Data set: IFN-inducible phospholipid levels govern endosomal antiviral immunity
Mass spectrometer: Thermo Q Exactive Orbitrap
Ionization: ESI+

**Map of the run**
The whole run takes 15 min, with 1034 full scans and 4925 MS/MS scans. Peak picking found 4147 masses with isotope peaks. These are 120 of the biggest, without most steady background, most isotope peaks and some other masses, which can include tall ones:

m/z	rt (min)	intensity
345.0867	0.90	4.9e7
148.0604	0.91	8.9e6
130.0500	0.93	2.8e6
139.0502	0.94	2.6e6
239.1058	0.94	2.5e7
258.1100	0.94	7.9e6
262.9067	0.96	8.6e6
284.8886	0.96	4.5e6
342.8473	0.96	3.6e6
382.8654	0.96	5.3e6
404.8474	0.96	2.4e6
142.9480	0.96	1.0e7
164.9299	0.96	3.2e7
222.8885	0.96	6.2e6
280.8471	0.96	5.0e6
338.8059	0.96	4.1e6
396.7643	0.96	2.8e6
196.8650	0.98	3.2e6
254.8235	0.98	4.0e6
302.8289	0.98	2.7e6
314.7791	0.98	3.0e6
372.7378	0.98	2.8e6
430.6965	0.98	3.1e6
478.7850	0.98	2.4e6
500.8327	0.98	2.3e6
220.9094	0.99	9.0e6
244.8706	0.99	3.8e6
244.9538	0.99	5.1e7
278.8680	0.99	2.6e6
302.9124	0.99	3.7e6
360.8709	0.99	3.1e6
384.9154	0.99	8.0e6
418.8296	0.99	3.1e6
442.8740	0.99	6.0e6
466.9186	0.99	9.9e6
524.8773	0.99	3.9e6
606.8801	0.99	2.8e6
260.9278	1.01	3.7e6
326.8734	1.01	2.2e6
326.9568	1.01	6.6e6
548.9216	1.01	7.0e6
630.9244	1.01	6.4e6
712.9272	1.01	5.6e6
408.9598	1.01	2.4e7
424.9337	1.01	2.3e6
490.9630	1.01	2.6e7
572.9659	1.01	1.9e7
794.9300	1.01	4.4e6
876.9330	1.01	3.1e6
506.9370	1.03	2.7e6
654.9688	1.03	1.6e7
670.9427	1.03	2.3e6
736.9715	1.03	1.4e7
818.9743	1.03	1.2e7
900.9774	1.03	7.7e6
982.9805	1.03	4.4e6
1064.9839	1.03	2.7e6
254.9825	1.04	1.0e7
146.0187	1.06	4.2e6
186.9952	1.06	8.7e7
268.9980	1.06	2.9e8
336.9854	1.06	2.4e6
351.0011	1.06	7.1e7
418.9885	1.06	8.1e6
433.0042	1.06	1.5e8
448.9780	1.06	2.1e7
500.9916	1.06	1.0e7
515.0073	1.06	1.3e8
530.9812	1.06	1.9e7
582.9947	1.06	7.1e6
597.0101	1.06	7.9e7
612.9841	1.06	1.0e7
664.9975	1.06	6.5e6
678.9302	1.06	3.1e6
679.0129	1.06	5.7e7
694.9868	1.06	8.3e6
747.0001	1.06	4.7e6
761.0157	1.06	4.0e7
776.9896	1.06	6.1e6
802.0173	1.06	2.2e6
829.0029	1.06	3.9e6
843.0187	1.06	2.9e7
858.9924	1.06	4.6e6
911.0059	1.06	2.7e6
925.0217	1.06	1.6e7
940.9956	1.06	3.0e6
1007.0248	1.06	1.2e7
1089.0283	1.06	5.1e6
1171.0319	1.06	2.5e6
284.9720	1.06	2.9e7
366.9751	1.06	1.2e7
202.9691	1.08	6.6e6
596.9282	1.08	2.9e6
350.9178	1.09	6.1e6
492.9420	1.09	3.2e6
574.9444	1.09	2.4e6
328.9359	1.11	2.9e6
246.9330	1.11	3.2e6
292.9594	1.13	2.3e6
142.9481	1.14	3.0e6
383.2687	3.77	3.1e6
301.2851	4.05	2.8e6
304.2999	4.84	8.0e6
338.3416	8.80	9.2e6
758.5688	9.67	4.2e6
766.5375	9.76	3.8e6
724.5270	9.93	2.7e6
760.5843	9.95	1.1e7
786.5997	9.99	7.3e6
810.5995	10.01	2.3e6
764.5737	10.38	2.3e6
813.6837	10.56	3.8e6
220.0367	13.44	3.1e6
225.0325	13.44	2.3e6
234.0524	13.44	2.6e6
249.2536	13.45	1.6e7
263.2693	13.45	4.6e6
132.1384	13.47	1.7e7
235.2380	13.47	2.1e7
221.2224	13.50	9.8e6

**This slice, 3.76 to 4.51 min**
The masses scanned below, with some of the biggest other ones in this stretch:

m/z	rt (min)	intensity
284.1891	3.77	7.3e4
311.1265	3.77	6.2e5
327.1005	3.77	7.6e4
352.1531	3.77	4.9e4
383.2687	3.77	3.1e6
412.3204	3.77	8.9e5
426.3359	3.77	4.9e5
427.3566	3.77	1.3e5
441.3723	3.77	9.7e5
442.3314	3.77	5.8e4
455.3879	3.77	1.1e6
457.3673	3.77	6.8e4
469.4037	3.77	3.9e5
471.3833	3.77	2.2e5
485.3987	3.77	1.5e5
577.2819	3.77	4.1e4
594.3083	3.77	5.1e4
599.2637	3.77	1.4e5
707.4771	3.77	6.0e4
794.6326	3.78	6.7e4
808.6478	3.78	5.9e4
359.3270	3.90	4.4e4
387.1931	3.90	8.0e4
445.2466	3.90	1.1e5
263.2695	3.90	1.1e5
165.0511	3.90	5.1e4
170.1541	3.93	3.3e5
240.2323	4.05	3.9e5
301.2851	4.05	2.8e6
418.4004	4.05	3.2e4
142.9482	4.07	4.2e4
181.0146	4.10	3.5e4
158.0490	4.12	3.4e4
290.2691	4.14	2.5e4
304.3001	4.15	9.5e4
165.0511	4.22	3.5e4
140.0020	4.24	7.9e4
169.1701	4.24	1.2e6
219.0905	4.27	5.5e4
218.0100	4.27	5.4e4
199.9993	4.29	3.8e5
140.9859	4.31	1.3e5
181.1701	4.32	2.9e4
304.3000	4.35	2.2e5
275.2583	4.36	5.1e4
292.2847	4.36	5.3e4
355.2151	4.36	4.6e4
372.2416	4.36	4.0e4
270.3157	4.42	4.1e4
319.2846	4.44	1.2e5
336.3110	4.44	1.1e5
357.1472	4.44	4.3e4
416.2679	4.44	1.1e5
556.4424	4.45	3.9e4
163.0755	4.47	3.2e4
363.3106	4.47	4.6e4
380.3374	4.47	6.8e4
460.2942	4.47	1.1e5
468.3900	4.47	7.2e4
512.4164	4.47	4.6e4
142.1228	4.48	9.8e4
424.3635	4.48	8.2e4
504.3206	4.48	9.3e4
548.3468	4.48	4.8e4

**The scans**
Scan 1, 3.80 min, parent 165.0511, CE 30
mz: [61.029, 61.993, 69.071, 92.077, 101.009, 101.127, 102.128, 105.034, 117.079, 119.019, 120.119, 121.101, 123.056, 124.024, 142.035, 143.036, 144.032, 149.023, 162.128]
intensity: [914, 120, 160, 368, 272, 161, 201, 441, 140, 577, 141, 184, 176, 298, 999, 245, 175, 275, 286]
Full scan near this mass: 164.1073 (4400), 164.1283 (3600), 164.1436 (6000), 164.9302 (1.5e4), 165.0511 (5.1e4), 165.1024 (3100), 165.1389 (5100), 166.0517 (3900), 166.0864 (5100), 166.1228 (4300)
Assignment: No confident match or formula.

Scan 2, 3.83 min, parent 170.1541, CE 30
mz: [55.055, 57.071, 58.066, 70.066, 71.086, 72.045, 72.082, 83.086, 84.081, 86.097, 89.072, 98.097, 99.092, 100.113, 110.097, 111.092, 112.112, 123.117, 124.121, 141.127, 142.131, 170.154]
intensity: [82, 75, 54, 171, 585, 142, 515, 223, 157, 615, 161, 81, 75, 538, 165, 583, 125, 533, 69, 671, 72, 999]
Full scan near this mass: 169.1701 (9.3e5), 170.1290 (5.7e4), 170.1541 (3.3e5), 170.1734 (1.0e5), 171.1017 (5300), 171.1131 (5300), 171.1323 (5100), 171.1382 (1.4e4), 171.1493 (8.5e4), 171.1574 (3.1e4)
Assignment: C10H20NO+; most likely C10H19NO as [M+H]+. No structure assigned.
Peak formulas, by exact mass: 55.055 = C4H7+; 57.071 = C4H9+; 58.066 = C3H8N+; 70.066 = C4H8N+; 71.086 = C5H11+; 72.045 = C3H6NO+; 72.082 = C4H10N+; 83.086 = C6H11+; 84.081 = C5H10N+; 86.097 = C5H12N+; 98.097 = C6H12N+; 100.113 = C6H14N+; 110.097 = C7H12N+; 112.112 = C7H14N+; 123.117 = C9H15+; 141.127 = C9H17O+; 170.154 = C10H20NO+ (precursor)

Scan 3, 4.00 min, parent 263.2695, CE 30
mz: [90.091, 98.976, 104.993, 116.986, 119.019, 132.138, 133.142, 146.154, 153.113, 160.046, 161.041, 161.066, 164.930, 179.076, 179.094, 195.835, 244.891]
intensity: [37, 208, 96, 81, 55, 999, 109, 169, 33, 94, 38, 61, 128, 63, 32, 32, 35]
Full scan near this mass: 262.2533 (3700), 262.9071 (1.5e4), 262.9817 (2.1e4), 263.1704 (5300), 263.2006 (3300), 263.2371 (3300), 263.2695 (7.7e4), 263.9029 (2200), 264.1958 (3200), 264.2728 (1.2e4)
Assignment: Composition C14H35N2O2+; not identified further. Another ion of the same compound would help confirm this.
Peak formulas, by exact mass: 132.138 = C7H18NO+; 146.154 = C8H20NO+

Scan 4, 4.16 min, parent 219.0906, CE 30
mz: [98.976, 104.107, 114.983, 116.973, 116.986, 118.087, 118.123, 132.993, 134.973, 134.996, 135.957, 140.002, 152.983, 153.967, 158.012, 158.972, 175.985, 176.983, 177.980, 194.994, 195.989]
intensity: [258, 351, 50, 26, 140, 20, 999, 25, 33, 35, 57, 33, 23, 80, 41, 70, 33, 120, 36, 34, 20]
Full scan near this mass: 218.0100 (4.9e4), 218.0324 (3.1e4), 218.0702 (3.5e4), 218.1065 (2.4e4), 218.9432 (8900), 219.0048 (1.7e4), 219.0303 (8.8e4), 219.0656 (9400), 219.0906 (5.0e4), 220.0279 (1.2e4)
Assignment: Fragments with one fitting formula: 118.123 C6H16NO+, 104.107 C5H14NO+. The spectrum may be mixed.

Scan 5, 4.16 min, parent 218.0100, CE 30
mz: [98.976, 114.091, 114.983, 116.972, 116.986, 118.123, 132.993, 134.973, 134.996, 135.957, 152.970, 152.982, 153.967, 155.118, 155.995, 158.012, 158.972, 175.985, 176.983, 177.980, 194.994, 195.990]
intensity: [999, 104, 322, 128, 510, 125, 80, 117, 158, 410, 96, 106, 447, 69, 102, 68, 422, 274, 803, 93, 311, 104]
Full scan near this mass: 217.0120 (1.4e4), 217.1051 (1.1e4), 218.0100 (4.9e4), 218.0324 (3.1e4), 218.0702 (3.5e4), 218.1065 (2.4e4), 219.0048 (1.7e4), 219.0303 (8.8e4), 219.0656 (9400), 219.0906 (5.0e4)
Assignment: Likely inorganic or metal-containing ion. The spectrum may be mixed.

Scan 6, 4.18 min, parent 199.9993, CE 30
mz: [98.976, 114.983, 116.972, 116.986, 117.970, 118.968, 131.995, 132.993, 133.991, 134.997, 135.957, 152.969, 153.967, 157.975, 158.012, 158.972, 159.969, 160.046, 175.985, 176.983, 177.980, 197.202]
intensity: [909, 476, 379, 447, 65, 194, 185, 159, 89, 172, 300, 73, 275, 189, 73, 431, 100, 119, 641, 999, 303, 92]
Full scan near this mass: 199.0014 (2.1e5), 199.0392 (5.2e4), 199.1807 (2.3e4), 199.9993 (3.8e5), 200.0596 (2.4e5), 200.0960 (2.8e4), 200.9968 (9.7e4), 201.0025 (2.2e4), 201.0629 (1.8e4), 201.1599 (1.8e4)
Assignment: Likely inorganic or metal-containing ion.

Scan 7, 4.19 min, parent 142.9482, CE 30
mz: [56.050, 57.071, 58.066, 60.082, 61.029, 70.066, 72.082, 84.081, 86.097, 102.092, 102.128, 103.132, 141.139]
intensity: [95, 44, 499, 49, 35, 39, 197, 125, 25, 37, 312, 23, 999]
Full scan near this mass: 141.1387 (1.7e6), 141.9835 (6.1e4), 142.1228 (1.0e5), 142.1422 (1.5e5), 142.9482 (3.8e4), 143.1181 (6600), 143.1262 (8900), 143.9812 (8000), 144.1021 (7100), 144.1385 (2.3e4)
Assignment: No annotation. The spectrum may be mixed.

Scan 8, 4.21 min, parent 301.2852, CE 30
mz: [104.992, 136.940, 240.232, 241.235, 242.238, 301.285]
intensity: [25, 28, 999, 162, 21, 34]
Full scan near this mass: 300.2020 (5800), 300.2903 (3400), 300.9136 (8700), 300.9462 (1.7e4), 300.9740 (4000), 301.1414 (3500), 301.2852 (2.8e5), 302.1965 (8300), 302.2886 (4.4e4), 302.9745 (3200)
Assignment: [M+H]+ of C17H36N2O2; probably lauramidopropyl dimethylamine oxide, CCCCCCCCCCCC(=O)NCCC[N+](C)(C)[O-] or a near isomer. Class: Fatty Acyls.
Peak formulas, by exact mass: 240.232 = C15H30NO+; 301.285 = C17H37N2O2+ (precursor)

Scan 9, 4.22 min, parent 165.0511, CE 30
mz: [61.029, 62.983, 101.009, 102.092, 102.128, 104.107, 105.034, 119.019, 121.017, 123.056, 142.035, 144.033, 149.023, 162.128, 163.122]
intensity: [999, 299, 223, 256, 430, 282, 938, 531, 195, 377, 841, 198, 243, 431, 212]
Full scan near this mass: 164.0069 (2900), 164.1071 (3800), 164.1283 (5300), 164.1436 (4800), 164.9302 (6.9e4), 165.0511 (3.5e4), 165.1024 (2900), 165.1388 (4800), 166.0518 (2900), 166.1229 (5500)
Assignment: Unassigned. The spectrum may be mixed.

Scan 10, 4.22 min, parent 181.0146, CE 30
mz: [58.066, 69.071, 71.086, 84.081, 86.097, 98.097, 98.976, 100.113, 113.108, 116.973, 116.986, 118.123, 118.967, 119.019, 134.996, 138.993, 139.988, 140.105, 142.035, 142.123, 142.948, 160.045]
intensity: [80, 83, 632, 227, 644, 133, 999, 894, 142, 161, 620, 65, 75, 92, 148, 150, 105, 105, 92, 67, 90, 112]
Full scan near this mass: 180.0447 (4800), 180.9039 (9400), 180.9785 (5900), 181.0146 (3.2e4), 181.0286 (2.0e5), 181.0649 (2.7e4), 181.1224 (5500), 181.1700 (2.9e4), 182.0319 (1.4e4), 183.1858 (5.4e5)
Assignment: Not annotated. The spectrum may be mixed.

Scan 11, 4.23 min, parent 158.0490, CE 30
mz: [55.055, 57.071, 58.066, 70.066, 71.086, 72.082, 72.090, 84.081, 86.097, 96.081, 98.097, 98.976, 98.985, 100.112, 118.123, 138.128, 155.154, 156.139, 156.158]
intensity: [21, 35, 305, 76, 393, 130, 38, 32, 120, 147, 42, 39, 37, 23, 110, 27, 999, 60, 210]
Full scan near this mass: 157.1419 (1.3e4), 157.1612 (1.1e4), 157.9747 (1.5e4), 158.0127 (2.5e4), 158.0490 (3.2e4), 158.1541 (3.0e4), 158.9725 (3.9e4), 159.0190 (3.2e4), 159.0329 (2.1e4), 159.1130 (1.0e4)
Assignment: No annotation. The spectrum may be mixed.

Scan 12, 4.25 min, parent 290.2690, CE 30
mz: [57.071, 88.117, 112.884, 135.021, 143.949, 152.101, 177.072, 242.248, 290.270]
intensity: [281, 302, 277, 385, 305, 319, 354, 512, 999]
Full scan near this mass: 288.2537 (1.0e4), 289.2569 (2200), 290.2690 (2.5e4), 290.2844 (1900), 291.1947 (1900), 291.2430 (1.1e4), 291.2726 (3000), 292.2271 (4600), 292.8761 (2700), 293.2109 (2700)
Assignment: Best ion formula, uncertain: C16H36NO3+. Much of the strong signal is not assigned to this ion.

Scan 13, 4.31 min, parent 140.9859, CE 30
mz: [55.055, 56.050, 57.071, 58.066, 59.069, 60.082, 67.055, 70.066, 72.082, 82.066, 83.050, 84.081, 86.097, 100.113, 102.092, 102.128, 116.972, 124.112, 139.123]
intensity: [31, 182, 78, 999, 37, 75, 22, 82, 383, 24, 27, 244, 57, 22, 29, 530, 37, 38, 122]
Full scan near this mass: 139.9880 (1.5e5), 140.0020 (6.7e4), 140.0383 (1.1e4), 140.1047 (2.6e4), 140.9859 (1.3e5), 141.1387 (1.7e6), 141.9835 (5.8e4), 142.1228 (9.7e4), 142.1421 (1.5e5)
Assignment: Unknown. The spectrum may be mixed.

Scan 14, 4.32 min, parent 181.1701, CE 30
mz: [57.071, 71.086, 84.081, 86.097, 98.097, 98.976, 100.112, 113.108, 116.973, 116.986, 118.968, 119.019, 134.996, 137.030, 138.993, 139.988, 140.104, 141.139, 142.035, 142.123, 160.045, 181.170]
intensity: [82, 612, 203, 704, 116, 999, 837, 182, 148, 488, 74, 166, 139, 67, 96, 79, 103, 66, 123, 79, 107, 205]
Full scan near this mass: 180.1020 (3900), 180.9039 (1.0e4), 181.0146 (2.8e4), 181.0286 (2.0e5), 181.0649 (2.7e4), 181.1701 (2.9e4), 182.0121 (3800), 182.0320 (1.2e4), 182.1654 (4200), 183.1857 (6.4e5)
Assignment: Best ion formula, uncertain: C11H21N2+. The spectrum may be mixed.
Peak formulas, by exact mass: 57.071 = C4H9+; 71.086 = C5H11+; 84.081 = C5H10N+; 86.097 = C5H12N+; 98.097 = C6H12N+; 100.112 = C6H14N+; 113.108 = C6H13N2+; 141.139 = C8H17N2+; 181.170 = C11H21N2+ (precursor)

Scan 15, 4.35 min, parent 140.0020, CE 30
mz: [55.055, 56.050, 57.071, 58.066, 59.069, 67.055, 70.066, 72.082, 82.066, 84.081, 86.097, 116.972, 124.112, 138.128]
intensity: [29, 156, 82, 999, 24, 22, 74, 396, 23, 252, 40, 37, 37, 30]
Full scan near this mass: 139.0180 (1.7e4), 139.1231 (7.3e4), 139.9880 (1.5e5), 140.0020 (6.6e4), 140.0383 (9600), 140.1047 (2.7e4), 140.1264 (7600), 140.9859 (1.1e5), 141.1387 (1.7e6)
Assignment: Unassigned. The spectrum may be mixed.

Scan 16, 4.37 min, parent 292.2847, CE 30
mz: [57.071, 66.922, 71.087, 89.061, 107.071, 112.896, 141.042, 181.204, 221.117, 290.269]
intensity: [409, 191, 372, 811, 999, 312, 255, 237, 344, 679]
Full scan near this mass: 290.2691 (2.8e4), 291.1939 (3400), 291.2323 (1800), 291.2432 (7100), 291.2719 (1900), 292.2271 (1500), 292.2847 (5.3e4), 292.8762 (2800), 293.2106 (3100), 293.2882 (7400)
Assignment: [M+NH4]+ of C16H34O3; probably 2-(2-dodecoxyethoxy)ethanol, CCCCCCCCCCCCOCCOCCO or a near isomer. This scan alone may not settle the call.
Peak formulas, by exact mass: 57.071 = C4H9+; 71.087 = C5H11+; 107.071 = C4H11O3+

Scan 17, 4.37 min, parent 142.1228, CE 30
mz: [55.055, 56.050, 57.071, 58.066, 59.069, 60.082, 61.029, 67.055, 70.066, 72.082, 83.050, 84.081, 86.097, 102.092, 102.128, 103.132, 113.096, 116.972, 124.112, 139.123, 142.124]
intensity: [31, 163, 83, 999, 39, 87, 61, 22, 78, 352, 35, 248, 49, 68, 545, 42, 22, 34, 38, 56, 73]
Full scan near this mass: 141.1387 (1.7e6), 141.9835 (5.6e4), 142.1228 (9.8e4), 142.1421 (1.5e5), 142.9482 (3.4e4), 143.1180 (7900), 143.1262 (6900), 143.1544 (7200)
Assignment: C8H16NO+; most likely C8H15NO as [M+H]+. No structure assigned. The spectrum may be mixed.
Peak formulas, by exact mass: 56.050 = C3H6N+; 57.071 = C4H9+; 58.066 = C3H8N+; 60.082 = C3H10N+; 70.066 = C4H8N+; 72.082 = C4H10N+; 84.081 = C5H10N+; 86.097 = C5H12N+; 102.092 = C5H12NO+; 142.124 = C8H16NO+ (precursor)

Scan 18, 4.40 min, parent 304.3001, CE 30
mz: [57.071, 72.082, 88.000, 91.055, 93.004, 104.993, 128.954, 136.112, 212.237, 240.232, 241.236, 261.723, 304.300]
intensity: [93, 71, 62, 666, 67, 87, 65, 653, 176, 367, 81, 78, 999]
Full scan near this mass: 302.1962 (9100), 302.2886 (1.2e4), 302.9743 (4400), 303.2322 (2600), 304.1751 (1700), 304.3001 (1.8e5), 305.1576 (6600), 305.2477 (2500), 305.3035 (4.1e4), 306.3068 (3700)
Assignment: Composition C21H38N+; not identified further. Class: Benzene and substituted derivatives.
Candidates for C21H38N [M]+, with the chance of each: benzyl-dodecan-2-yl-dimethylazanium, CCCCCCCCCCC(C)[N+](C)(C)Cc1ccccc1 18%; something else 82%
Peak formulas, by exact mass: 57.071 = C4H9+; 72.082 = C4H10N+; 91.055 = C7H7+; 136.112 = C9H14N+; 212.237 = C14H30N+; 304.300 = C21H38N+ (precursor)

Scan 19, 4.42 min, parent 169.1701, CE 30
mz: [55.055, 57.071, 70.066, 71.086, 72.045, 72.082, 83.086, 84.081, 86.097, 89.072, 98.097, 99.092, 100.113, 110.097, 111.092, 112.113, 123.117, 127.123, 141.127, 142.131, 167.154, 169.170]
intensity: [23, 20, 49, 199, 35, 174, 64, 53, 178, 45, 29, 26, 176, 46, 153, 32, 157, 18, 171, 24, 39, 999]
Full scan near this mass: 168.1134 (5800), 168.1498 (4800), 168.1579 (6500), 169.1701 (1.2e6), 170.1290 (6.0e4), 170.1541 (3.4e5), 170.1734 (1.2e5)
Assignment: Best ion formula, uncertain: C10H21N2+.
Peak formulas, by exact mass: 55.055 = C4H7+; 57.071 = C4H9+; 70.066 = C4H8N+; 71.086 = C5H11+; 72.082 = C4H10N+; 83.086 = C6H11+; 84.081 = C5H10N+; 86.097 = C5H12N+; 98.097 = C6H12N+; 99.092 = C5H11N2+; 100.113 = C6H14N+; 110.097 = C7H12N+; 111.092 = C6H11N2+; 112.113 = C7H14N+; 123.117 = C9H15+; 127.123 = C7H15N2+; 169.170 = C10H21N2+ (precursor)

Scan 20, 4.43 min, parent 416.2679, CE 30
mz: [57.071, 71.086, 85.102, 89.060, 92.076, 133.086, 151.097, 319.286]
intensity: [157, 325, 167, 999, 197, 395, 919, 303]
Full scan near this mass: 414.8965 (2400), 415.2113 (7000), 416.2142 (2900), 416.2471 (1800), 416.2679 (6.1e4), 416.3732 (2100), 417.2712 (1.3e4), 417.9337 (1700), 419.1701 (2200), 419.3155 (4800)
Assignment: [M+NH4]+ of C18H38O7S; a weak lead is 2-[2-(2-dodecoxyethoxy)ethoxy]ethyl hydrogen sulfate, CCCCCCCCCCCCOCCOCCOCCOS(=O)(=O)O or something close to it. Class: Organic sulfuric acids and derivatives.
Peak formulas, by exact mass: 57.071 = C4H9+; 71.086 = C5H11+; 85.102 = C6H13+; 89.060 = C4H9O2+; 133.086 = C6H13O3+; 151.097 = C6H15O4+; 319.286 = C18H39O4+

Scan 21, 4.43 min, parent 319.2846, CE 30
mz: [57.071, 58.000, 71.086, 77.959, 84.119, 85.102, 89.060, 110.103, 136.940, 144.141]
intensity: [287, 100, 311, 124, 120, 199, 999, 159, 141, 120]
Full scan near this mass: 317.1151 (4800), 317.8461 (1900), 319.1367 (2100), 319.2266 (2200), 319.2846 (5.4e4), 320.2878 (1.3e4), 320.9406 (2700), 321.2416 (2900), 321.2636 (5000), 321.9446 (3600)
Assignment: [M+H]+ of C18H38O4; probably Triethylene Glycol Monododecyl Ether, CCCCCCCCCCCCOCCOCCOCCO or a near isomer.
Peak formulas, by exact mass: 57.071 = C4H9+; 71.086 = C5H11+; 85.102 = C6H13+

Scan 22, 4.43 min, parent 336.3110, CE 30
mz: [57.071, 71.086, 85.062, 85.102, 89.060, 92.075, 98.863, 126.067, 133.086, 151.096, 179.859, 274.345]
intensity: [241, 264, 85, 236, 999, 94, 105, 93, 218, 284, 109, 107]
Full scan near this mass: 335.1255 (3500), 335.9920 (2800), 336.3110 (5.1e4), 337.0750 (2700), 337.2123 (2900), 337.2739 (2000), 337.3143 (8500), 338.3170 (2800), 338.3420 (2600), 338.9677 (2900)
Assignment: Elutes with scan 21, and together they fit one molecule, C18H38O4, as [M+H]+ there and [M+NH4]+ here. [M+NH4]+ of C18H38O4; probably Triethylene Glycol Monododecyl Ether, CCCCCCCCCCCCOCCOCCOCCO or a near isomer.
Peak formulas, by exact mass: 57.071 = C4H9+; 71.086 = C5H11+; 85.102 = C6H13+; 151.096 = C6H15O4+

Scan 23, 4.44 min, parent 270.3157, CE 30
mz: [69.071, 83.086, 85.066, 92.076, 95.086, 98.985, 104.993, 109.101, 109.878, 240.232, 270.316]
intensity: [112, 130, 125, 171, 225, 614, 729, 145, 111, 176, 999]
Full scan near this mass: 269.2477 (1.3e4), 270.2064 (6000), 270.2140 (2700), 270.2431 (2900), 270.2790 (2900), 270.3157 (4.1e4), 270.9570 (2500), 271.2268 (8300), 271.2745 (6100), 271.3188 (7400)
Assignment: Best ion formula, uncertain: C18H40N+. This scan alone may not settle the call. Much of the strong signal is not assigned to this ion.

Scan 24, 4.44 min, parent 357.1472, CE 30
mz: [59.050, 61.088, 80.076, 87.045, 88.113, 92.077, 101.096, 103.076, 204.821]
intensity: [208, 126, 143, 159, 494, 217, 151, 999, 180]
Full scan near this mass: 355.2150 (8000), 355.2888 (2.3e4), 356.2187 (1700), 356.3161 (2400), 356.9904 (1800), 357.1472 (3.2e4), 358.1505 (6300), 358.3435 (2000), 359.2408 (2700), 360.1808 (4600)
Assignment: Fragments with one fitting formula: 103.076 C5H11O2+, 101.096 C6H13O+, 88.113 C5H14N+, 87.045 C4H7O2+. Formula candidates: C16H25N2O5S+, score 0.10.

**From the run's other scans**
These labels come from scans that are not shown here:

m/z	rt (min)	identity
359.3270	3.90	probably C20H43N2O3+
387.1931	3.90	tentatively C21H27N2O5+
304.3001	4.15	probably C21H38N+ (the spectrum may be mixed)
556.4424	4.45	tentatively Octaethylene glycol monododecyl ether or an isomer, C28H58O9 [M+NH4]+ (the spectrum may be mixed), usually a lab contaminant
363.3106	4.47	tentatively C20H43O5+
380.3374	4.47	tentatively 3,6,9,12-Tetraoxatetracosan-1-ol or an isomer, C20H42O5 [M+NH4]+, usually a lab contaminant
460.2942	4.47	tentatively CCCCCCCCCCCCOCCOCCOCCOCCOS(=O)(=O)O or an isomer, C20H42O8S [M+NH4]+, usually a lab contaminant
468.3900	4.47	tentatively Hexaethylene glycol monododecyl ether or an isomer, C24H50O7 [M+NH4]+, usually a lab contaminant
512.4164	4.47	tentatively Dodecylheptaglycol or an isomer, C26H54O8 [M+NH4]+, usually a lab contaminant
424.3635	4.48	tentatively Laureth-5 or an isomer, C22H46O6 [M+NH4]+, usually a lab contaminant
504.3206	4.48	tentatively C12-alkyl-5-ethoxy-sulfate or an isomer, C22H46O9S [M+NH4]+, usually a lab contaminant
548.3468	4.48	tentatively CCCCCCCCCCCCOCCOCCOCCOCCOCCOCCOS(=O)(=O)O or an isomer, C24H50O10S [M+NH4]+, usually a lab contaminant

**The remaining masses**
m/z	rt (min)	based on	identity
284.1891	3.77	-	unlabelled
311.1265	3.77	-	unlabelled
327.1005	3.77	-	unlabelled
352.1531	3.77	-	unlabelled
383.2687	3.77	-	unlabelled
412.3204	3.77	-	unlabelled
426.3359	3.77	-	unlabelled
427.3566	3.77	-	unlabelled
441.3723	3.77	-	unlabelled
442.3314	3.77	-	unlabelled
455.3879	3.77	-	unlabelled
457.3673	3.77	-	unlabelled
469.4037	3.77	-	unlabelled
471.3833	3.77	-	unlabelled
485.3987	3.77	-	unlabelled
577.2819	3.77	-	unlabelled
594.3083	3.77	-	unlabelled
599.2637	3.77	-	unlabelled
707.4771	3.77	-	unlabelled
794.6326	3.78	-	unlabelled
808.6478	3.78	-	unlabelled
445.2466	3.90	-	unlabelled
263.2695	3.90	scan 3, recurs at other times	probably C14H35N2O2+ (perhaps background, or a peak's tail)
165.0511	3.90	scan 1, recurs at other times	unlabelled (perhaps background, or a peak's tail)
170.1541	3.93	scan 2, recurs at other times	probably C10H19NO [M+H]+ (perhaps background, or a peak's tail)
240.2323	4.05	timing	probably an in-source fragment of the molecule that gives 301.2851 (likely lauramidopropyl dimethylamine oxide or an isomer), usually a lab contaminant
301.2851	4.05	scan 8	likely lauramidopropyl dimethylamine oxide or an isomer, C17H36N2O2 [M+H]+, usually a lab contaminant
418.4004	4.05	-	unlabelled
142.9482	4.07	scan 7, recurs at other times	unlabelled (perhaps background, or a peak's tail)
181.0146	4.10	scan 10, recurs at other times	unlabelled (perhaps background, or a peak's tail)
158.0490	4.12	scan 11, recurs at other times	unlabelled (perhaps background, or a peak's tail)
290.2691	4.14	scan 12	tentatively C16H36NO3+ (the spectrum may be mixed)
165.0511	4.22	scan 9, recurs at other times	unlabelled (perhaps background, or a peak's tail)
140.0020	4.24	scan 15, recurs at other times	unlabelled (perhaps background, or a peak's tail)
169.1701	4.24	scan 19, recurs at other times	tentatively C10H21N2+ (perhaps background, or a peak's tail)
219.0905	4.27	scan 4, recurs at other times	unlabelled (perhaps background, or a peak's tail)
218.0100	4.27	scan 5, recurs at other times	probably an inorganic or metal-containing ion (perhaps background, or a peak's tail)
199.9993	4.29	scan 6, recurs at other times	probably an inorganic or metal-containing ion (perhaps background, or a peak's tail)
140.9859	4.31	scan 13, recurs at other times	unlabelled (perhaps background, or a peak's tail)
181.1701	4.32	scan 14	tentatively C11H21N2+ (the spectrum may be mixed)
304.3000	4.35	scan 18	C21H38N+
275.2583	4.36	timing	probably [M+H]+ of the molecule that gives 292.2847 (likely 2-(2-dodecoxyethoxy)ethanol or an isomer), usually a lab contaminant
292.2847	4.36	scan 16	likely 2-(2-dodecoxyethoxy)ethanol or an isomer, C16H34O3 [M+NH4]+, usually a lab contaminant
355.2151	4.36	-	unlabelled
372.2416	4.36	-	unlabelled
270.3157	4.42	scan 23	tentatively C18H40N+ (the spectrum may be mixed)
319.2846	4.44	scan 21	likely Triethylene Glycol Monododecyl Ether or an isomer, C18H38O4 [M+H]+, usually a lab contaminant
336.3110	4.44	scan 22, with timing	probably [M+NH4]+ of the molecule that gives 319.2846 (likely Triethylene Glycol Monododecyl Ether or an isomer), usually a lab contaminant
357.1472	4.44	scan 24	unlabelled
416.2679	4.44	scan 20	tentatively 2-[2-(2-dodecoxyethoxy)ethoxy]ethyl hydrogen sulfate or an isomer, C18H38O7S [M+NH4]+, usually a lab contaminant
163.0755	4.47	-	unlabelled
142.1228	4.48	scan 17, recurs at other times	probably C8H15NO [M+H]+ (the spectrum may be mixed) (perhaps background, or a peak's tail)

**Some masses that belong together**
- At 4.05 min, 2 masses probably come from one molecule, likely lauramidopropyl dimethylamine oxide or an isomer (C17H36N2O2), usually a lab contaminant: 301.2851 [M+H]+ and 240.2323 fragment.
- At 4.36 min, 2 masses probably come from one molecule, likely 2-(2-dodecoxyethoxy)ethanol or an isomer (C16H34O3), usually a lab contaminant: 292.2847 [M+NH4]+ and 275.2583 [M+H]+.
- At 4.44 min, 2 masses probably come from one molecule, likely Triethylene Glycol Monododecyl Ether or an isomer (C18H38O4), usually a lab contaminant: 319.2846 [M+H]+ and 336.3110 [M+NH4]+.